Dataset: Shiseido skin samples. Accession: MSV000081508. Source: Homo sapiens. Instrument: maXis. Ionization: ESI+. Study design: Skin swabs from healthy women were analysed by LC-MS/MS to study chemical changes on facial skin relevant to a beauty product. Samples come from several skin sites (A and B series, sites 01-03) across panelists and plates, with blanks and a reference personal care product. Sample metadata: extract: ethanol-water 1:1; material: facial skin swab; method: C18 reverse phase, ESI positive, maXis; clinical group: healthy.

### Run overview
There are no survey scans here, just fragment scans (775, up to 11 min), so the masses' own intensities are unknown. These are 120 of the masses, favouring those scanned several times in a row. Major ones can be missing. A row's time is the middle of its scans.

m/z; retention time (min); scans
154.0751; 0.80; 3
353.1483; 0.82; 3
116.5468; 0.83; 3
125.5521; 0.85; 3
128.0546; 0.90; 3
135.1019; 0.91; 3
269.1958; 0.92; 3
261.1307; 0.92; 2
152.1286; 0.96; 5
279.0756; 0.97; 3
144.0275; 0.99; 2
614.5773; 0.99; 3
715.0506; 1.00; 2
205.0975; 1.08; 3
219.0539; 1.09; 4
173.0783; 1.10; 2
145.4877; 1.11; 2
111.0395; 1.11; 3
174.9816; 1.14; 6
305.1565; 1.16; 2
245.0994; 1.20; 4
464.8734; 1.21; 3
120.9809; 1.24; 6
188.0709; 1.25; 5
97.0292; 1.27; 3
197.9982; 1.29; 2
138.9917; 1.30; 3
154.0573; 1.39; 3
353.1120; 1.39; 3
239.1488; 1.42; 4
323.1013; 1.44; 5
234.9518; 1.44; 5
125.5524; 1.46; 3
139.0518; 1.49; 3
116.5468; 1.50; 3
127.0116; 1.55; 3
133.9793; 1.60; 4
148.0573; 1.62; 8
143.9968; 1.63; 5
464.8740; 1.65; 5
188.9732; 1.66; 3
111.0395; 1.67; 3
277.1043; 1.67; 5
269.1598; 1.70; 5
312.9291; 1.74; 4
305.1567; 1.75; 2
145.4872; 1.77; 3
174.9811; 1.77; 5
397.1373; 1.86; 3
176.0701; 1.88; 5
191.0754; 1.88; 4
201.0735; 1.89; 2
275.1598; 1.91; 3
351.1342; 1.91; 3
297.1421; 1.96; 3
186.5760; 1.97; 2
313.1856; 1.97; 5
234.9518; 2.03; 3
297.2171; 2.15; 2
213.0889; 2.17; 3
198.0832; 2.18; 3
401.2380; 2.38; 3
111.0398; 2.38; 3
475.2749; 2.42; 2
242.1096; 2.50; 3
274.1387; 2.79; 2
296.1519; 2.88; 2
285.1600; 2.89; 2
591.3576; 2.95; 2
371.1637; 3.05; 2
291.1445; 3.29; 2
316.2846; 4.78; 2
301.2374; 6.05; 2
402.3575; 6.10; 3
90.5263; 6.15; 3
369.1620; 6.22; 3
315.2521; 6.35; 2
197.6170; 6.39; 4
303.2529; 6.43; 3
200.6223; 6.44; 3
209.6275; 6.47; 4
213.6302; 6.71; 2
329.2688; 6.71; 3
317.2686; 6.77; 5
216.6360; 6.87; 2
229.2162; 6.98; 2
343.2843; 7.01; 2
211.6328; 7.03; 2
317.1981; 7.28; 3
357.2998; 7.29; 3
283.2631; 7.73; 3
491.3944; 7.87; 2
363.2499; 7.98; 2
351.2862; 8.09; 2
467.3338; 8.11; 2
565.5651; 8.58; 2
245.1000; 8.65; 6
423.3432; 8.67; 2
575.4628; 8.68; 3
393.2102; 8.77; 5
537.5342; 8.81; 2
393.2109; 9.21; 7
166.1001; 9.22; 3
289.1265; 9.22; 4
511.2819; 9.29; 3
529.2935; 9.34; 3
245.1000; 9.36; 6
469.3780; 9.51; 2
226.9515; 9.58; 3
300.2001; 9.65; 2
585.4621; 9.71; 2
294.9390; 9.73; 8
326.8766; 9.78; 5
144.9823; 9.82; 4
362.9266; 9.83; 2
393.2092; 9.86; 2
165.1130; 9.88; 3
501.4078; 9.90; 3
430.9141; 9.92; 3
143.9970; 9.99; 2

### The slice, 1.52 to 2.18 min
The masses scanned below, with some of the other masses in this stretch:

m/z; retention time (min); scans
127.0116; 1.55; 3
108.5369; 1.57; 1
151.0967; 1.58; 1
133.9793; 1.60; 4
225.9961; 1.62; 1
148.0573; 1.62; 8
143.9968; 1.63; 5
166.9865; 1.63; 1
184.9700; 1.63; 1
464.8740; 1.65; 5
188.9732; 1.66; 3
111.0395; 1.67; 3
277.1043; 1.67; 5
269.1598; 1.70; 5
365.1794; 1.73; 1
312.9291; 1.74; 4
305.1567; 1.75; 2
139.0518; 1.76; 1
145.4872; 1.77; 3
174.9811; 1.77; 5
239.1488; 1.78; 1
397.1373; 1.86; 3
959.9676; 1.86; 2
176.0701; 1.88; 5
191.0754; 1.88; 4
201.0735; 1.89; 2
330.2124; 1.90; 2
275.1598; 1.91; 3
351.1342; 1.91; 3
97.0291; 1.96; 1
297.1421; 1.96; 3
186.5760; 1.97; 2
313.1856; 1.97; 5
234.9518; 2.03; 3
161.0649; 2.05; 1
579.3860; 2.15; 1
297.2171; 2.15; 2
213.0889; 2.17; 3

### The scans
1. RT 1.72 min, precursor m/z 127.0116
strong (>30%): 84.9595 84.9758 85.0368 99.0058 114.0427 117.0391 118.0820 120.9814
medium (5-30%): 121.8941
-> Reads as inorganic or metal-containing ion. This scan alone may not settle the call. (p = 0.53)

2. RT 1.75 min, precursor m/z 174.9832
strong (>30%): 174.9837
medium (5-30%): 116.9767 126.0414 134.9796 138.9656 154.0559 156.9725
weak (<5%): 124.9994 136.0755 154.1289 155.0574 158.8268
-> Reads as inorganic or metal-containing ion. This scan alone may not settle the call. (p = 0.76)

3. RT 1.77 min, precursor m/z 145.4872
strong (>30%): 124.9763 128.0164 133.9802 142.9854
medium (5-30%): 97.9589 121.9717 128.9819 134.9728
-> Reads as inorganic or metal-containing ion. This scan alone may not settle the call. (p = 0.56)

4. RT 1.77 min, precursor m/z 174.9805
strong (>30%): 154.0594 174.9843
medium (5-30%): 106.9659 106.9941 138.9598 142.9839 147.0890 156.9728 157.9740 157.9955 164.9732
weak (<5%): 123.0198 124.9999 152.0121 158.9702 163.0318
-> Reads as inorganic or metal-containing ion. This scan alone may not settle the call. (p = 0.69)

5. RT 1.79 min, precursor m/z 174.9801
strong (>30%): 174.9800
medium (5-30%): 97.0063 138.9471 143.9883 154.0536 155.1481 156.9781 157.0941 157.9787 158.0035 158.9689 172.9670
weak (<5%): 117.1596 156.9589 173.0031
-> Reads as inorganic or metal-containing ion. This scan alone may not settle the call. (p = 0.54)

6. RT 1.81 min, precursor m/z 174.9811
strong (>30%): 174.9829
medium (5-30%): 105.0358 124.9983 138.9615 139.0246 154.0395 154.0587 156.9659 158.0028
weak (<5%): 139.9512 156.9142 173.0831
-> Reads as inorganic or metal-containing ion. This scan alone may not settle the call. (p = 0.74)

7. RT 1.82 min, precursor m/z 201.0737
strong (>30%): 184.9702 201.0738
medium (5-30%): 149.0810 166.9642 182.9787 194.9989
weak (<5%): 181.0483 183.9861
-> Reads as inorganic or metal-containing ion. This scan alone may not settle the call. (p = 0.77)

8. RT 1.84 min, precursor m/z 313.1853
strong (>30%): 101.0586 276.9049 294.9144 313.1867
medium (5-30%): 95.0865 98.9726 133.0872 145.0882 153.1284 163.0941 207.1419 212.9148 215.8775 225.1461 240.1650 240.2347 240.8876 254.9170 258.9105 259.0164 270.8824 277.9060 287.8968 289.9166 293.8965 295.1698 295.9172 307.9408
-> The ion is C13H29O8+. This scan alone may not settle the call.

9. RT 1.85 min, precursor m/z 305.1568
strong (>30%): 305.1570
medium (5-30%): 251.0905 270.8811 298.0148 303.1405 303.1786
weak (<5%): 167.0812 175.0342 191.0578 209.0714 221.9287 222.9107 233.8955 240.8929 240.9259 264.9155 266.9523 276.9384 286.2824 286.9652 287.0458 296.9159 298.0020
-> Ion formula probably C12H26NaO7+. Another ion of the same compound would help confirm this.

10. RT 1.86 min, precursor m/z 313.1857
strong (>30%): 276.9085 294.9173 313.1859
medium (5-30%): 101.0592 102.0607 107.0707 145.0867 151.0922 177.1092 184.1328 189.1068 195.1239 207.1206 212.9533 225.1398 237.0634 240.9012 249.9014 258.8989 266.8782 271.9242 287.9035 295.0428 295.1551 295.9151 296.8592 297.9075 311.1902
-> Ion formula probably C13H29O8+. This scan alone may not settle the call. Much of the strong signal is not assigned to this ion.

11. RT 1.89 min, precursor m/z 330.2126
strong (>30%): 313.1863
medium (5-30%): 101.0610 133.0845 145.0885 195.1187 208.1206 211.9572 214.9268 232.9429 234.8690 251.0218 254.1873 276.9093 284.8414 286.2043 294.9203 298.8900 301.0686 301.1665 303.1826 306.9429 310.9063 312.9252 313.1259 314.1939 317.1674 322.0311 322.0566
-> Ion formula probably C13H32NO8+. Another ion of the same compound would help confirm this. (p = 0.88)

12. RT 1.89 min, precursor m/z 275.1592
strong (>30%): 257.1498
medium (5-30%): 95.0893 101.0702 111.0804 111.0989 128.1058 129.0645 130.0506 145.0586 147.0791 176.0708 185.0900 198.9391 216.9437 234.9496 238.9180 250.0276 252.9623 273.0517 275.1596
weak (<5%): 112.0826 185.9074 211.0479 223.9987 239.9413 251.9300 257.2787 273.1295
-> [M+H]+ of C12H22N2O5; best candidate, uncertain: N(2)-(3-hydroxy-3-methylhexanoyl)-glutamine, CCCC(C)(O)CC(=O)NC(CCC(N)=O)C(=O)O. This scan alone may not settle the call. (p = 0.53).
Chance of each structure for C12H22N2O5 [M+H]+:
  N(2)-(3-hydroxy-3-methylhexanoyl)-glutamine, CCCC(C)(O)CC(=O)NC(CCC(N)=O)C(=O)O 53%
  none of these 47%

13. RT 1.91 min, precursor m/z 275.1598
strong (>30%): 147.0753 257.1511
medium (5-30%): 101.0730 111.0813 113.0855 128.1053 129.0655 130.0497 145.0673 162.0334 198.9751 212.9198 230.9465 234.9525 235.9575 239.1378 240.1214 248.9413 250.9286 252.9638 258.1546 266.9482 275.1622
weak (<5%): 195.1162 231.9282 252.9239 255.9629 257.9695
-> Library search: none. Ranked ion formulas (unconfirmed): C12H23N2O5+, score 0.81. Top candidate: [M+H]+ of C12H22N2O5. Assuming C12H23N2O5+: peaks explained: 257.1511 C12H21N2O4+, 147.0753 C5H11N2O3+, 130.0497 C5H8NO3+, 111.0813 C7H11O+. Losses from the precursor: H2O to 257.1511, H2O + NH3 to 240.1214.

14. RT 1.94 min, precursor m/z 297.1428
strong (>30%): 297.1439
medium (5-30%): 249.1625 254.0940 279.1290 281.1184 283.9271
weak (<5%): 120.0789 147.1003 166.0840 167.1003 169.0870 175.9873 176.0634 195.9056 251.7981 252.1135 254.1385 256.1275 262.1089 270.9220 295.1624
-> Elutes with scan 12, and together they fit one molecule, C12H22N2O5, as [M+H]+ there and [M+Na]+ here. The ion is then C12H22N2NaO5+.

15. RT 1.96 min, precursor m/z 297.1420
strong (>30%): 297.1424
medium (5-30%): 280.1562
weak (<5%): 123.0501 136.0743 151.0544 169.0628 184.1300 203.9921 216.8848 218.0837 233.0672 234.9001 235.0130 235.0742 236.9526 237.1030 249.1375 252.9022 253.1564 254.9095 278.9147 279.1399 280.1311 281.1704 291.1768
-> Appears at about the same time as scan 12, and the two masses fit one molecule, C12H22N2O5, as [M+H]+ there and [M+Na]+ here. The ion is then C12H22N2NaO5+.

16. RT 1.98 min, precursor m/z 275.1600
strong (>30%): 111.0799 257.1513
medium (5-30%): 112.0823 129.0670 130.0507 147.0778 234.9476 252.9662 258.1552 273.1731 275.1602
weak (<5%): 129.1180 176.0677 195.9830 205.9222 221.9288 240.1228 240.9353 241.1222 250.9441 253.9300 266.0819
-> [M+H]+ of C12H22N2O5; best candidate, uncertain: N(2)-(3-hydroxy-3-methylhexanoyl)-glutamine, CCCC(C)(O)CC(=O)NC(CCC(N)=O)C(=O)O. (p = 0.56). Class: Carboxylic acids and derivatives.
Chance of each structure for C12H22N2O5 [M+H]+:
  N(2)-(3-hydroxy-3-methylhexanoyl)-glutamine, CCCC(C)(O)CC(=O)NC(CCC(N)=O)C(=O)O 56%
  none of these 44%

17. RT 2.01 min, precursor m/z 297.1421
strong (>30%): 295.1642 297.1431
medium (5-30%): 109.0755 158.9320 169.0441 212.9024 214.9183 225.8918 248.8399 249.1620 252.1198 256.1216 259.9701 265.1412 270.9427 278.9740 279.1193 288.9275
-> Elutes with scan 12, and together they fit one molecule, C12H22N2O5, as [M+H]+ there and [M+Na]+ here. That would make the ion C12H22N2NaO5+.

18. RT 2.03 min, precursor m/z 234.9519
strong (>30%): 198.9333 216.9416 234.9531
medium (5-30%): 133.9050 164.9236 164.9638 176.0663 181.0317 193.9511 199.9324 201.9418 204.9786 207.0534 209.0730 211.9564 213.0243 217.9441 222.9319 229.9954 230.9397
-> Reads as inorganic or metal-containing ion. This scan alone may not settle the call. (p = 0.78)

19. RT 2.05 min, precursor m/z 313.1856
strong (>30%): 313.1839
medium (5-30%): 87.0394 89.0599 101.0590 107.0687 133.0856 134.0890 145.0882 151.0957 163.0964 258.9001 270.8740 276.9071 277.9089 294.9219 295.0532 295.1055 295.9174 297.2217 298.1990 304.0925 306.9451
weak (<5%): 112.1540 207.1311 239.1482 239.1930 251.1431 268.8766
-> Fragment formulas: 133.0856 C6H13O3+, 107.0687 C4H11O3+, 101.0590 C5H9O2+, 89.0599 C4H9O2+. Ion formula probably C13H29O8+.

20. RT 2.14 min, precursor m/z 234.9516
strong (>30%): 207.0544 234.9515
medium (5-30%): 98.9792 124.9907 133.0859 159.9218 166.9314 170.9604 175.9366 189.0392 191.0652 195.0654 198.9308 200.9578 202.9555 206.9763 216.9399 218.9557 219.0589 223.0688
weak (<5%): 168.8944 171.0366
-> Reads as inorganic or metal-containing ion. This scan alone may not settle the call. (p = 0.78)

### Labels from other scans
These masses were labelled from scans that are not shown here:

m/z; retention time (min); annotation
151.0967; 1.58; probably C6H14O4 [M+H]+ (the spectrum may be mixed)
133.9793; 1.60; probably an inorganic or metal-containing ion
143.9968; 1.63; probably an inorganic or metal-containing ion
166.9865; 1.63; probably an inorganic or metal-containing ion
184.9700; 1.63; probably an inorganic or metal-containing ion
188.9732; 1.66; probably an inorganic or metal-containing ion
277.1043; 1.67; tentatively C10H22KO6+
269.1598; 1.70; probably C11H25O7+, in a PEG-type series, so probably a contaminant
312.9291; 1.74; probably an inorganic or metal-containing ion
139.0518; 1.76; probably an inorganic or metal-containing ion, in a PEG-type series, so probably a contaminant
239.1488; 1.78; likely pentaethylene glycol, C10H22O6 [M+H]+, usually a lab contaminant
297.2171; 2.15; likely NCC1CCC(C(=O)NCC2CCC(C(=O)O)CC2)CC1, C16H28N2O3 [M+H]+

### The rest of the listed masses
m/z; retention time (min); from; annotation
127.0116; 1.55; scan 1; probably an inorganic or metal-containing ion
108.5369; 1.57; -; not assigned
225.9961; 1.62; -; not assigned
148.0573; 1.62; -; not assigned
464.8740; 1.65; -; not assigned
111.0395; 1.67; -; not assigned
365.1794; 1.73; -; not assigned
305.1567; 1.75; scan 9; tentatively C12H26NaO7+
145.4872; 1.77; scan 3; probably an inorganic or metal-containing ion
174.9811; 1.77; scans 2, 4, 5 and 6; probably an inorganic or metal-containing ion
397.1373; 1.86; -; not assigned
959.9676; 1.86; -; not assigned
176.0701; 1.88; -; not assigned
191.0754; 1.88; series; likely an ethoxylated polymer, in a series 44.026 Da apart in neutral mass
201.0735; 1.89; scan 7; probably an inorganic or metal-containing ion
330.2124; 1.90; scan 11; tentatively C13H32NO8+
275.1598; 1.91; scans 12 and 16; tentatively N(2)-(3-hydroxy-3-methylhexanoyl)-glutamine, C12H22N2O5 [M+H]+
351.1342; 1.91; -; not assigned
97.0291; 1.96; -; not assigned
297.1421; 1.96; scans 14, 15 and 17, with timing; probably [M+Na]+ of the molecule that gives 275.1598 (tentatively N(2)-(3-hydroxy-3-methylhexanoyl)-glutamine)
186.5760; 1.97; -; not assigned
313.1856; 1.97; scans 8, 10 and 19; probably C13H29O8+, in a PEG-type series, so probably a contaminant
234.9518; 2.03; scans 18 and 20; probably an inorganic or metal-containing ion
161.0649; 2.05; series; likely an ethoxylated polymer, in a series 44.026 Da apart in neutral mass
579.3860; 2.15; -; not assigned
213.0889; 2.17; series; likely an ethoxylated polymer, in a series 44.026 Da apart in neutral mass

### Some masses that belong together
- At 1.91 min, 2 masses probably come from one molecule, tentatively N(2)-(3-hydroxy-3-methylhexanoyl)-glutamine (C12H22N2O5): 275.1598 [M+H]+ and 297.1421 [M+Na]+.